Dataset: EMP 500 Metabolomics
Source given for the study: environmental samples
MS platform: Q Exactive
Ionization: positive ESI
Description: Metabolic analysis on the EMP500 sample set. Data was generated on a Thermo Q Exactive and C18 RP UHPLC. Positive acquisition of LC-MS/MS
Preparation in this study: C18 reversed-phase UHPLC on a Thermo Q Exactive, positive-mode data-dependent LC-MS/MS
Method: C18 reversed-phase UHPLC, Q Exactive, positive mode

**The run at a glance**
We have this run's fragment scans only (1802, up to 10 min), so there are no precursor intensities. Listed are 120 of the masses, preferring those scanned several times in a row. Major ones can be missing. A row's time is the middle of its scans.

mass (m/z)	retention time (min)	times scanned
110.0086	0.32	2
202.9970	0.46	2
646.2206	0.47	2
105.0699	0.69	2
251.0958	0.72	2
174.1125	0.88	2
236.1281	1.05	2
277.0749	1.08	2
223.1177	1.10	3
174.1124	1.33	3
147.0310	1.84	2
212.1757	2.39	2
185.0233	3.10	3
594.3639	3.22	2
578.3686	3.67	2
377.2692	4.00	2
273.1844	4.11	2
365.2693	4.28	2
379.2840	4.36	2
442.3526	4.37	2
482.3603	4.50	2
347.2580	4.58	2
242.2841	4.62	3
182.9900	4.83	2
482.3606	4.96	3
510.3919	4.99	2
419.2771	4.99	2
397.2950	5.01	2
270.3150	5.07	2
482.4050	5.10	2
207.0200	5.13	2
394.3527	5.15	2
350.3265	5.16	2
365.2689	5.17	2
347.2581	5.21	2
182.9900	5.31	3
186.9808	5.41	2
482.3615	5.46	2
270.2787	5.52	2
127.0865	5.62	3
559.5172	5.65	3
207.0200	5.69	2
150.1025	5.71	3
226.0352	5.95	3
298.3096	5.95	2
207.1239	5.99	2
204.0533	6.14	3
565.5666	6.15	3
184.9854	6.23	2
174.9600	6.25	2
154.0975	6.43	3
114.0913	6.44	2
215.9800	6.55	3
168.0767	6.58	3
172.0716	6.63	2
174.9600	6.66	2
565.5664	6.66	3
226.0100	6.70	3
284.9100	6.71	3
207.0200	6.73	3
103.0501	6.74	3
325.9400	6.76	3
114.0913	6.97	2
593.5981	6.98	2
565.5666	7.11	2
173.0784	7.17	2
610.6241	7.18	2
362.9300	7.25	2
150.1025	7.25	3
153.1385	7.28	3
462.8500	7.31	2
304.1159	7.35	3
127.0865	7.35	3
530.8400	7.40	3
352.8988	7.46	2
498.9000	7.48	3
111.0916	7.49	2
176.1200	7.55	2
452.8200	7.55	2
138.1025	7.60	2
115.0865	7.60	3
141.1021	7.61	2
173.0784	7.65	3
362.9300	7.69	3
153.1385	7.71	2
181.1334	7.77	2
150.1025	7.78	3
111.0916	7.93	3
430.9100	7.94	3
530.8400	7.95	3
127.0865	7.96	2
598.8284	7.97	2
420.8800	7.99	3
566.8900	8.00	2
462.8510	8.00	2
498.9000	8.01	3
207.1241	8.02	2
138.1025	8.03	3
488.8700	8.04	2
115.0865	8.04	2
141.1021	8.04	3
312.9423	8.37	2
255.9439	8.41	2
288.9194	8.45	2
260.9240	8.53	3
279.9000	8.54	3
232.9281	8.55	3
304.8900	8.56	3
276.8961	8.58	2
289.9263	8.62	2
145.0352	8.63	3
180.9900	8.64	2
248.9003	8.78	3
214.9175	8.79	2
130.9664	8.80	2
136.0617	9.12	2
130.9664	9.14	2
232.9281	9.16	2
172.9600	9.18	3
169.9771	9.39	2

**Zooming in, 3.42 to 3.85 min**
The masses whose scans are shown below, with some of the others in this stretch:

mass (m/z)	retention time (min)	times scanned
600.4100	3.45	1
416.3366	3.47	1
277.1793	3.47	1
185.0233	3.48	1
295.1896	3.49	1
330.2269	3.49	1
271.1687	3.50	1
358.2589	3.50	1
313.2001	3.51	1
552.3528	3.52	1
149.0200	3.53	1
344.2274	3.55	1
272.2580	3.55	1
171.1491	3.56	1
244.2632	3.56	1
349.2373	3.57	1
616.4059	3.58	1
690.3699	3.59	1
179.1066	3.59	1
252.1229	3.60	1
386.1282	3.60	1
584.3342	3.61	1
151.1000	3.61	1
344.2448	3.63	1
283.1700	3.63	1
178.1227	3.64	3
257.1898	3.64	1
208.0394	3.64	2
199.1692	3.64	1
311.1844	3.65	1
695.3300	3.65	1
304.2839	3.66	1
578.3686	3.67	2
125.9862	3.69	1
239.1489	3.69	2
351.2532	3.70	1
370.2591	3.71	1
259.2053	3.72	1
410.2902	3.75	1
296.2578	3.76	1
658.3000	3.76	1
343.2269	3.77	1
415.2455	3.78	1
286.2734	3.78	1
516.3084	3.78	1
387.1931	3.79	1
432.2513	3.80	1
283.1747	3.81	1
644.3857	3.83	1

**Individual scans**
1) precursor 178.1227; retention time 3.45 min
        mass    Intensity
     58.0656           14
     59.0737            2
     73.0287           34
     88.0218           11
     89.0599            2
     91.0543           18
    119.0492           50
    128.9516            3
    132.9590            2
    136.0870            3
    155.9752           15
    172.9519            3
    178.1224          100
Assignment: Composition C11H16NO+; not identified further. (p = 1.00).
Candidates for C11H16NO [M]+, with the chance of each: trimethyl(phenacyl)azanium, C[N+](C)(C)CC(=O)c1ccccc1: 0.40 | (2-formylphenyl)methyl-trimethylazanium, C[N+](C)(C)Cc1ccccc1C=O: 0.14 | (3-formylphenyl)methyl-trimethylazanium, C[N+](C)(C)Cc1cccc(C=O)c1: 0.10 | (4-formylphenyl)methyl-trimethylazanium, C[N+](C)(C)Cc1ccc(C=O)cc1: 0.03 | something else: 0.33
Fragment ions: m/z 58.0656 C3H8N+ loss of C8H8O | m/z 91.0543 C7H7+ loss of C4H9NO | m/z 119.0492 C8H7O+ loss of C3H9N | m/z 178.1224 precursor

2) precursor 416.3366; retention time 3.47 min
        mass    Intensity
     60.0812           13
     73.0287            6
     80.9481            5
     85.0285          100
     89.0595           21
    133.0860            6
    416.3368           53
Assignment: CAR 16:0;O, C23H45NO5, [M+H]+; acylcarnitine by its class-specific fragments. Only the carbons, unsaturation and extra oxygens of the chain are known.
Fragment ions: m/z 60.0812 C3H10N+ | m/z 73.0287 C3H5O2+ | m/z 85.0285 C4H5O2+ | m/z 416.3368 precursor

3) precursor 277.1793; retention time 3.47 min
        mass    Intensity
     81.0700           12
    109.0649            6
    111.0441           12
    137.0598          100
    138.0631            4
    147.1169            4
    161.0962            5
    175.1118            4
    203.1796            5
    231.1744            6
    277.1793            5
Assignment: Composition C17H25O3+; not identified further. (p = 1.00).
Fragment ions: m/z 81.0700 C6H9+ loss of C11H16O3 | m/z 109.0649 C7H9O+ loss of C10H16O2 | m/z 111.0441 C6H7O2+ loss of C11H18O | m/z 137.0598 C8H9O2+ loss of C9H16O | m/z 147.1169 C11H15+ loss of C6H10O3 | m/z 161.0962 C11H13O+ loss of C6H12O2 | m/z 175.1118 C12H15O+ loss of C5H10O2 | m/z 203.1796 C15H23+ loss of C2H2O3 | m/z 231.1744 C16H23O+ loss of CH2O2 | m/z 277.1793 precursor

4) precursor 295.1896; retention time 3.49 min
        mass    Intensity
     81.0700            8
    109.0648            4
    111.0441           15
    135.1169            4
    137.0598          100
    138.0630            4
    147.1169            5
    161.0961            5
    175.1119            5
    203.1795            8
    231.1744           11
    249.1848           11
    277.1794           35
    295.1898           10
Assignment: Composition C17H27O4+; not identified further. (p = 0.99).
Fragment ions: m/z 81.0700 C6H9+ | m/z 109.0648 C7H9O+ loss of C10H18O3 | m/z 111.0441 C6H7O2+ loss of C11H20O2 | m/z 135.1169 C10H15+ loss of C7H12O4 | m/z 137.0598 C8H9O2+ loss of C9H18O2 | m/z 147.1169 C11H15+ loss of C6H12O4 | m/z 161.0961 C11H13O+ loss of C6H14O3 | m/z 175.1119 C12H15O+ loss of C5H12O3 | m/z 203.1795 C15H23+ loss of C2H4O4 | m/z 231.1744 C16H23O+ loss of CH2O2 + H2O | m/z 249.1848 C16H25O2+ loss of CH2O2 | m/z 277.1794 C17H25O3+ loss of H2O | m/z 295.1898 precursor

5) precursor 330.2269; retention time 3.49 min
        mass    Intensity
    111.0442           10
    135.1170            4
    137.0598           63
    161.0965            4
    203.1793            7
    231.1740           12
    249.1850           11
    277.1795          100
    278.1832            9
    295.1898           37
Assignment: C17H32NO5+; most likely C17H28O5 as [M+NH4]+. No structure assigned. (p = 0.98).
Candidates for C17H28O5 [M+NH4]+, with the chance of each: 11-(2-hydroxy-3,4-dimethyl-5-oxofuran-2-yl)undecanoic acid, CC1=C(C)C(O)(CCCCCCCCCCC(=O)O)OC1=O: 0.41 | O=C(O)CCCCCCCCCCCCC1=CC(=O)OC1O (in silico): 0.03 | something else: 0.56
Fragment ions: m/z 111.0442 C6H7O2+ | m/z 135.1170 C10H15+ loss of C7H17NO5 | m/z 137.0598 C8H9O2+ | m/z 161.0965 C11H13O+ | m/z 203.1793 C15H23+ | m/z 231.1740 C16H23O+ | m/z 249.1850 C16H25O2+ | m/z 277.1795 C17H25O3+ loss of 2 H2O + NH3 | m/z 295.1898 C17H27O4+ loss of H2O + NH3

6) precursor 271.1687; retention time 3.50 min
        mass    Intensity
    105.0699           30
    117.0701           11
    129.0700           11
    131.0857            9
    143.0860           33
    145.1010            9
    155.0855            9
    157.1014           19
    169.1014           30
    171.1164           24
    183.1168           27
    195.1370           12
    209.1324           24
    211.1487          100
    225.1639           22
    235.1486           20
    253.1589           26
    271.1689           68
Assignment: Composition C18H23O2+; not identified further. (p = 1.00).
Fragment ions: m/z 105.0699 C8H9+ loss of C10H14O2 | m/z 117.0701 C9H9+ loss of C9H14O2 | m/z 129.0700 C10H9+ loss of C8H14O2 | m/z 131.0857 C10H11+ loss of C8H12O2 | m/z 143.0860 C11H11+ loss of C7H12O2 | m/z 145.1010 C11H13+ loss of C7H10O2 | m/z 155.0855 C12H11+ loss of C6H12O2 | m/z 157.1014 C12H13+ loss of C6H10O2 | m/z 169.1014 C13H13+ loss of C5H10O2 | m/z 171.1164 C13H15+ loss of C5H8O2 | m/z 183.1168 C14H15+ loss of C4H8O2 | m/z 195.1370 C12H19O2+ loss of C6H4 | m/z 209.1324 C16H17+ loss of C2H6O2 | m/z 211.1487 C16H19+ loss of C2H4O2 | m/z 225.1639 C17H21+ loss of CH2O2 | m/z 235.1486 C18H19+ loss of 2 H2O | m/z 253.1589 C18H21O+ loss of H2O | m/z 271.1689 precursor

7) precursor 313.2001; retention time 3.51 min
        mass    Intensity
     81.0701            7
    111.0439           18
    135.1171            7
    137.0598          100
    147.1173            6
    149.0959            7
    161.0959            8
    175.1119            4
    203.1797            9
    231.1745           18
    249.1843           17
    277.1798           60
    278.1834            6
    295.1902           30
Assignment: Appears at about the same time as scan 5, and together they fit one molecule, C17H28O5, as [M+NH4]+ there and [M+H]+ here. That would make the ion C17H29O5+.
Fragment ions: m/z 81.0701 C6H9+ | m/z 111.0439 C6H7O2+ | m/z 135.1171 C10H15+ loss of C7H14O5 | m/z 137.0598 C8H9O2+ loss of C9H20O3 | m/z 147.1173 C11H15+ loss of C6H14O5 | m/z 149.0959 C10H13O+ loss of C7H16O4 | m/z 161.0959 C11H13O+ | m/z 203.1797 C15H23+ loss of C2H6O5 | m/z 231.1745 C16H23O+ | m/z 249.1843 C16H25O2+ loss of CH2O2 + H2O | m/z 277.1798 C17H25O3+ loss of 2 H2O | m/z 295.1902 C17H27O4+ loss of H2O

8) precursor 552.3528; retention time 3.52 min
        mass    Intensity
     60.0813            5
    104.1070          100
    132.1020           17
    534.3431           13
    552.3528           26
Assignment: C30H50NO8+ fits the precursor's mass; [M+H]+ of C30H49NO8. Structure not assigned.
Fragment ions: m/z 60.0813 C3H10N+ | m/z 104.1070 C5H14NO+ | m/z 132.1020 C6H14NO2+ | m/z 534.3431 C30H48NO7+ loss of H2O | m/z 552.3528 precursor

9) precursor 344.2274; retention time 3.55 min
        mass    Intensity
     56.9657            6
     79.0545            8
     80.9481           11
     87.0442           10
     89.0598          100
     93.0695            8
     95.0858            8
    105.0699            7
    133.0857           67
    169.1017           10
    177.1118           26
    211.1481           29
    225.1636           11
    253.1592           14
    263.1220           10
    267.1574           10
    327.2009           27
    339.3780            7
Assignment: heptaethylene glycol, OCCOCCOCCOCCOCCOCCOCCO; C14H30O8, [M+NH4]+. No standard was run. (p = 0.90). Likely class: Organooxygen compounds.
Candidates for C14H30O8 [M+NH4]+, with the chance of each: heptaethylene glycol, OCCOCCOCCOCCOCCOCCOCCO: 0.90 | something else: 0.10
Fragment ions: m/z 79.0545 C6H7+ | m/z 87.0442 C4H7O2+ | m/z 89.0598 C4H9O2+ | m/z 93.0695 C7H9+ | m/z 95.0858 C7H11+ | m/z 105.0699 C8H9+ | m/z 133.0857 C6H13O3+ | m/z 169.1017 C13H13+ | m/z 177.1118 C8H17O4+ | m/z 327.2009 C14H31O8+ loss of NH3

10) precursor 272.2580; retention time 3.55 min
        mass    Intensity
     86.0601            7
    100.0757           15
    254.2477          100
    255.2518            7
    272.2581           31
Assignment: C16H34NO2+; most likely C16H33NO2 as [M+H]+. No structure assigned. (p = 0.81).
Candidates for C16H33NO2 [M+H]+, with the chance of each: CCCCCCCCCCCCN1CCOC(O)C1 (in silico): 0.11 | something else: 0.89
Fragment ions: m/z 86.0601 C4H8NO+ loss of C12H26O | m/z 100.0757 C5H10NO+ loss of C11H24O | m/z 254.2477 C16H32NO+ loss of H2O | m/z 272.2581 precursor

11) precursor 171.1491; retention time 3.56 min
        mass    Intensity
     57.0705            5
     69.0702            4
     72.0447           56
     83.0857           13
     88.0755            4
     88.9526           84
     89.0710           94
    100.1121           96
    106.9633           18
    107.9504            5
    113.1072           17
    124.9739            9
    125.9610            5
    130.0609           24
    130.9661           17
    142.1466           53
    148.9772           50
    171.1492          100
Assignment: C9H19N2O+; most likely C9H18N2O as [M+H]+. No structure assigned. (p = 0.90).
Candidates for C9H18N2O [M+H]+, with the chance of each: 3-Cyclohexyl-1,1-dimethylurea, CN(C)C(=O)NC1CCCCC1: 0.33 | 1-Cyclohexyl-3-ethylurea, CCNC(=O)NC1CCCCC1: 0.04 | something else: 0.63
Fragment ions: m/z 57.0705 C4H9+ loss of C5H10N2O | m/z 69.0702 C5H9+ loss of C4H10N2O | m/z 72.0447 C3H6NO+ loss of C6H13N | m/z 83.0857 C6H11+ loss of C3H8N2O | m/z 88.0755 C4H10NO+ loss of C5H9N | m/z 89.0710 C3H9N2O+ loss of C6H10 | m/z 100.1121 C6H14N+ loss of C3H5NO | m/z 113.1072 C6H13N2+ loss of C3H6O | m/z 171.1492 precursor

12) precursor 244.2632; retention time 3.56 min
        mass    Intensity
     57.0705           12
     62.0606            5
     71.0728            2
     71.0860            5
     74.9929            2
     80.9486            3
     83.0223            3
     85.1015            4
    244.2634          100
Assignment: C15H34NO+; most likely C15H33NO as [M+H]+. No structure assigned. (p = 0.96).
Candidates for C15H33NO [M+H]+, with the chance of each: 2-(tridecan-2-ylamino)ethanol, CCCCCCCCCCCC(C)NCCO: 0.15 | something else: 0.85
Fragment ions: m/z 57.0705 C4H9+ loss of C11H25NO | m/z 62.0606 C2H8NO+ loss of C13H26 | m/z 71.0860 C5H11+ loss of C10H23NO | m/z 85.1015 C6H13+ loss of C9H21NO | m/z 244.2634 precursor

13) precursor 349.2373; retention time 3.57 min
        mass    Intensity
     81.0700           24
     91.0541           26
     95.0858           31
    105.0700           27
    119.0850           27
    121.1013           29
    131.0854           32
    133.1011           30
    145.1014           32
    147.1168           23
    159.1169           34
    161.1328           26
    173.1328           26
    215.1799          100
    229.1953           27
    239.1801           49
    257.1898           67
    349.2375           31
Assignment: Composition C21H33O4+; not identified further. (p = 1.00).
Fragment ions: m/z 81.0700 C6H9+ | m/z 91.0541 C7H7+ | m/z 95.0858 C7H11+ | m/z 105.0700 C8H9+ | m/z 119.0850 C9H11+ | m/z 121.1013 C9H13+ | m/z 131.0854 C10H11+ | m/z 133.1011 C10H13+ | m/z 145.1014 C11H13+ | m/z 147.1168 C11H15+ | m/z 159.1169 C12H15+ loss of C9H18O4 | m/z 161.1328 C12H17+ loss of C9H16O4 | m/z 173.1328 C13H17+ loss of C8H16O4 | m/z 215.1799 C16H23+ loss of C5H10O4 | m/z 229.1953 C17H25+ loss of C4H8O4 | m/z 239.1801 C18H23+ | m/z 257.1898 C18H25O+ loss of C3H8O3 | m/z 349.2375 precursor

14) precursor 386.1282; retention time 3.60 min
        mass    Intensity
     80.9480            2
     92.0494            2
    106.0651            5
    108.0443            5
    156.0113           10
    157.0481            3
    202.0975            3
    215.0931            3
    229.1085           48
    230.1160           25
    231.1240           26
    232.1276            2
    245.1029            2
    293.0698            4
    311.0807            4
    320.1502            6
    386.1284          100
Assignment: Level 3: related to the [M+H]+ ion of Sulfapyrazole, Cc1cc(NS(=O)(=O)c2ccc(N)cc2)n(-c2ccccc2)n1, with +C2H3NO (+57.0215 Da). So [M+H]+ of C18H19N5O3S. The scaffold is a hypothesis.
Fragment ions: m/z 92.0494 C6H6N+ | m/z 106.0651 C7H8N+ | m/z 108.0443 C6H6NO+ | m/z 156.0113 C6H6NO2S+ | m/z 202.0975 C11H12N3O+ loss of C7H8N2O2S | m/z 215.0931 C11H11N4O+ loss of C7H9NO2S | m/z 229.1085 C12H13N4O+ loss of C6H7NO2S | m/z 230.1160 C12H14N4O+• | m/z 231.1240 C12H15N4O+ loss of C6H5NO2S | m/z 293.0698 C12H13N4O3S+ loss of C6H7N | m/z 386.1284 precursor

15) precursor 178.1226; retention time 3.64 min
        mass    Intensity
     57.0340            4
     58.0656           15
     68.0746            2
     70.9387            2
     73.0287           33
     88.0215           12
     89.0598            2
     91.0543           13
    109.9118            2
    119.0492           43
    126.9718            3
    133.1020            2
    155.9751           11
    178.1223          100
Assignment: Composition C11H16NO+; not identified further. (p = 1.00).
Candidates for C11H16NO [M]+, with the chance of each: trimethyl(phenacyl)azanium, C[N+](C)(C)CC(=O)c1ccccc1: 0.40 | (2-formylphenyl)methyl-trimethylazanium, C[N+](C)(C)Cc1ccccc1C=O: 0.14 | (3-formylphenyl)methyl-trimethylazanium, C[N+](C)(C)Cc1cccc(C=O)c1: 0.10 | (4-formylphenyl)methyl-trimethylazanium, C[N+](C)(C)Cc1ccc(C=O)cc1: 0.03 | something else: 0.33
Fragment ions: m/z 57.0340 C3H5O+ loss of C8H11N | m/z 58.0656 C3H8N+ loss of C8H8O | m/z 91.0543 C7H7+ loss of C4H9NO | m/z 119.0492 C8H7O+ loss of C3H9N | m/z 133.1020 C10H13+ loss of CH3NO | m/z 178.1223 precursor

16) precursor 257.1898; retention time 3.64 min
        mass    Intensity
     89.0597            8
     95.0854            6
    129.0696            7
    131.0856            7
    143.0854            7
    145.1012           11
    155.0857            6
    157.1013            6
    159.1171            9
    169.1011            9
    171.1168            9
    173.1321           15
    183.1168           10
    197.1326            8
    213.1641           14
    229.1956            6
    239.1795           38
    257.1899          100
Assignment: Composition C18H25O+; not identified further. (p = 1.00).
Fragment ions: m/z 95.0854 C7H11+ loss of C11H14O | m/z 129.0696 C10H9+ loss of C8H16O | m/z 131.0856 C10H11+ loss of C8H14O | m/z 143.0854 C11H11+ loss of C7H14O | m/z 145.1012 C11H13+ loss of C7H12O | m/z 155.0857 C12H11+ loss of C6H14O | m/z 157.1013 C12H13+ loss of C6H12O | m/z 159.1171 C12H15+ loss of C6H10O | m/z 169.1011 C13H13+ loss of C5H12O | m/z 171.1168 C13H15+ loss of C5H10O | m/z 173.1321 C13H17+ loss of C5H8O | m/z 183.1168 C14H15+ loss of C4H10O | m/z 197.1326 C15H17+ loss of C3H8O | m/z 213.1641 C16H21+ loss of C2H4O | m/z 229.1956 C17H25+ loss of CO | m/z 239.1795 C18H23+ loss of H2O | m/z 257.1899 precursor

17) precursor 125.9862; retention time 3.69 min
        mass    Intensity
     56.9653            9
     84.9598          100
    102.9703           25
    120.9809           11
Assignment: Likely calcium adduct ion: CaC3H4NO2+. (p = 0.65)

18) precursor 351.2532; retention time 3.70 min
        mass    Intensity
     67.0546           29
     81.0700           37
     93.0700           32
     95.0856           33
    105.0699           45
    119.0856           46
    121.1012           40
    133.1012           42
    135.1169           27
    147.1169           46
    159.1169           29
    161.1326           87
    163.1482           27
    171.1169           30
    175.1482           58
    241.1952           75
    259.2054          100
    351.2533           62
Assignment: Composition C21H35O4+; not identified further. (p = 1.00).
Fragment ions: m/z 67.0546 C5H7+ | m/z 81.0700 C6H9+ | m/z 93.0700 C7H9+ | m/z 95.0856 C7H11+ | m/z 105.0699 C8H9+ | m/z 119.0856 C9H11+ | m/z 121.1012 C9H13+ | m/z 133.1012 C10H13+ | m/z 135.1169 C10H15+ | m/z 147.1169 C11H15+ | m/z 159.1169 C12H15+ loss of C9H20O4 | m/z 161.1326 C12H17+ loss of C9H18O4 | m/z 163.1482 C12H19+ loss of C9H16O4 | m/z 171.1169 C13H15+ | m/z 175.1482 C13H19+ loss of C8H16O4 | m/z 241.1952 C18H25+ | m/z 259.2054 C18H27O+ loss of C3H8O3 | m/z 351.2533 precursor

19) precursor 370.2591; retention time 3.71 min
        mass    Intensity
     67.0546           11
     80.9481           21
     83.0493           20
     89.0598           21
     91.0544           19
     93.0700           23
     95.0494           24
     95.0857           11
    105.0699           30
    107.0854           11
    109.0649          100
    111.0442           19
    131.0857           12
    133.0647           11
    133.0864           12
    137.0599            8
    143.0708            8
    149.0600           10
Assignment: Best ion formula, uncertain: C20H36NO5+. (p = 0.83).
Fragment ions: m/z 67.0546 C5H7+ | m/z 83.0493 C5H7O+ | m/z 91.0544 C7H7+ | m/z 93.0700 C7H9+ | m/z 95.0494 C6H7O+ | m/z 95.0857 C7H11+ | m/z 105.0699 C8H9+ | m/z 107.0854 C8H11+ | m/z 109.0649 C7H9O+ | m/z 111.0442 C6H7O2+ | m/z 131.0857 C10H11+ | m/z 133.0647 C9H9O+ | m/z 137.0599 C8H9O2+ | m/z 143.0708 C7H11O3+ | m/z 149.0600 C9H9O2+

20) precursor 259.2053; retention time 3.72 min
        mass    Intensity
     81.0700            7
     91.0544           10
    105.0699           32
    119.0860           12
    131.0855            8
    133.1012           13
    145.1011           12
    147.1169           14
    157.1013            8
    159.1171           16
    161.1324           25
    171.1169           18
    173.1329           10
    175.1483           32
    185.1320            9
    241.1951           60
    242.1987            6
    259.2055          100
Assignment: Composition C18H27O+; not identified further. (p = 1.00). Likely class: Fatty Acyls.
Fragment ions: m/z 81.0700 C6H9+ loss of C12H18O | m/z 91.0544 C7H7+ loss of C11H20O | m/z 105.0699 C8H9+ loss of C10H18O | m/z 119.0860 C9H11+ loss of C9H16O | m/z 131.0855 C10H11+ loss of C8H16O | m/z 133.1012 C10H13+ loss of C8H14O | m/z 145.1011 C11H13+ loss of C7H14O | m/z 147.1169 C11H15+ loss of C7H12O | m/z 157.1013 C12H13+ loss of C6H14O | m/z 159.1171 C12H15+ loss of C6H12O | m/z 161.1324 C12H17+ loss of C6H10O | m/z 171.1169 C13H15+ loss of C5H12O | m/z 173.1329 C13H17+ loss of C5H10O | m/z 175.1483 C13H19+ loss of C5H8O | m/z 185.1320 C14H17+ loss of C4H10O | m/z 241.1951 C18H25+ loss of H2O | m/z 259.2055 precursor

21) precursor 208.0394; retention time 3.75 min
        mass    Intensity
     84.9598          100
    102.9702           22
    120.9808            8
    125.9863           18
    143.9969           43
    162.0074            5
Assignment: Likely calcium adduct ion: CaC7H10N3O2+. (p = 0.80)

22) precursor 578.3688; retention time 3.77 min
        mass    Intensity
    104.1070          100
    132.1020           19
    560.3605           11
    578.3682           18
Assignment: Best ion formula, uncertain: C32H52NO8+. (p = 0.52).
Fragment ions: m/z 104.1070 C5H14NO+ | m/z 132.1020 C6H14NO2+ | m/z 560.3605 C32H50NO7+ loss of H2O | m/z 578.3682 precursor

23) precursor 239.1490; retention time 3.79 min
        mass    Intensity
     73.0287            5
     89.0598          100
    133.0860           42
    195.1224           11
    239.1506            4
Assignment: Composition C10H23O6+; not identified further. May be an in-source fragment. (p = 0.99).
Fragment ions: m/z 73.0287 C3H5O2+ | m/z 89.0598 C4H9O2+ loss of C6H14O4 | m/z 133.0860 C6H13O3+ loss of C4H10O3 | m/z 195.1224 C8H19O5+ loss of C2H4O | m/z 239.1506 precursor

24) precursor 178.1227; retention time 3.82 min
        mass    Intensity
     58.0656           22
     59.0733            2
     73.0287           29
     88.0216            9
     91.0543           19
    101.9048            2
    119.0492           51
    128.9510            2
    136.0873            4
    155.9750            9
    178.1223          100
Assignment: Composition C11H16NO+; not identified further. (p = 1.00).
Candidates for C11H16NO [M]+, with the chance of each: trimethyl(phenacyl)azanium, C[N+](C)(C)CC(=O)c1ccccc1: 0.40 | (2-formylphenyl)methyl-trimethylazanium, C[N+](C)(C)Cc1ccccc1C=O: 0.14 | (3-formylphenyl)methyl-trimethylazanium, C[N+](C)(C)Cc1cccc(C=O)c1: 0.10 | (4-formylphenyl)methyl-trimethylazanium, C[N+](C)(C)Cc1ccc(C=O)cc1: 0.03 | something else: 0.33
Fragment ions: m/z 58.0656 C3H8N+ loss of C8H8O | m/z 91.0543 C7H7+ loss of C4H9NO | m/z 119.0492 C8H7O+ loss of C3H9N | m/z 178.1223 precursor

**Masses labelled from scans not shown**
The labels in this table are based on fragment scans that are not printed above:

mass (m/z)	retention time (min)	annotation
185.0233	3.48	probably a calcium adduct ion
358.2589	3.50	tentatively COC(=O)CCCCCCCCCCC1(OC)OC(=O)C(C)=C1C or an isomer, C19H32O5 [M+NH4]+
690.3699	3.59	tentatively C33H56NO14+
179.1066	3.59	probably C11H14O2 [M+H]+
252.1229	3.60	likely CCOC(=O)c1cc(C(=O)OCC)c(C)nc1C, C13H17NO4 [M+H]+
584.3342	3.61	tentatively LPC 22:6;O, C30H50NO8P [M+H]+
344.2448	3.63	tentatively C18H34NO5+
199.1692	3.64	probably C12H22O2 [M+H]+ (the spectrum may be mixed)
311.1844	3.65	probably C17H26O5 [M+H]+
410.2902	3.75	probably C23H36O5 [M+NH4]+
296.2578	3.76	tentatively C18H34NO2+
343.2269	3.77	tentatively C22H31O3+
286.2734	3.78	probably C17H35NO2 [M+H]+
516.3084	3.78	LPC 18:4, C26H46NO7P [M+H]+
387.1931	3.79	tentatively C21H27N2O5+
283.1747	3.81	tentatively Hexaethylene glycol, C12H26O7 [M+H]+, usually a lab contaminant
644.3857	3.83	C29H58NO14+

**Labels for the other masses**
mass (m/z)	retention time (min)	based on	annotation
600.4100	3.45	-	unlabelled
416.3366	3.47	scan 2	CAR 16:0;O, C23H45NO5 [M+H]+
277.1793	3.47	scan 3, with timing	probably [M+H-2H2O]+ of the molecule that gives 330.2269 (C17H28O5)
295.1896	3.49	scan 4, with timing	probably [M+H-H2O]+ of the molecule that gives 330.2269 (C17H28O5)
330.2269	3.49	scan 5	probably C17H28O5 [M+NH4]+
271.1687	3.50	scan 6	C18H23O2+
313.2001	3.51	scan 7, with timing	probably [M+H]+ of the molecule that gives 330.2269 (C17H28O5)
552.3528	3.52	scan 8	probably C30H49NO8 [M+H]+
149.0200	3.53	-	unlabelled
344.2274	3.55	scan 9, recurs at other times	heptaethylene glycol, C14H30O8 [M+NH4]+, usually a lab contaminant (perhaps background, or a peak's tail)
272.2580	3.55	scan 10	probably C16H33NO2 [M+H]+
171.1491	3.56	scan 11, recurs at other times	probably C9H18N2O [M+H]+ (perhaps background, or a peak's tail)
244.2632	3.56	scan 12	probably C15H33NO [M+H]+
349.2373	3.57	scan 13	C21H33O4+
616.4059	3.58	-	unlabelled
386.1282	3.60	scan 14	probably C18H19N5O3S [M+H]+
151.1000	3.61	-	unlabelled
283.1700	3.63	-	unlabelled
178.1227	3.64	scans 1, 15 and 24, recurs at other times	C11H16NO+ (perhaps background, or a peak's tail)
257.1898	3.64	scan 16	C18H25O+
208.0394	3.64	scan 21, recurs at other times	probably a calcium adduct ion (perhaps background, or a peak's tail)
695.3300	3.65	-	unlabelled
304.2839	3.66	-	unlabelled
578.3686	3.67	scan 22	tentatively C32H52NO8+
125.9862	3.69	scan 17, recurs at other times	probably a calcium adduct ion (perhaps background, or a peak's tail)
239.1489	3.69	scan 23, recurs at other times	C10H23O6+ (perhaps background, or a peak's tail)
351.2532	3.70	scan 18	C21H35O4+
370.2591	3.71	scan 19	tentatively C20H36NO5+
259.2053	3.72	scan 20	C18H27O+
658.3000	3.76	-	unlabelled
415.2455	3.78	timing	probably [M+Na]+ of the molecule that gives 410.2902 (C23H36O5)
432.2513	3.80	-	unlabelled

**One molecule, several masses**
- At 3.49 min, 4 masses probably come from one molecule, C17H28O5: 330.2269 [M+NH4]+, 313.2001 [M+H]+, 295.1896 [M+H-H2O]+ and 277.1793 [M+H-2H2O]+.
- At 3.75 min, 2 masses probably come from one molecule, C23H36O5: 410.2902 [M+NH4]+ and 415.2455 [M+Na]+.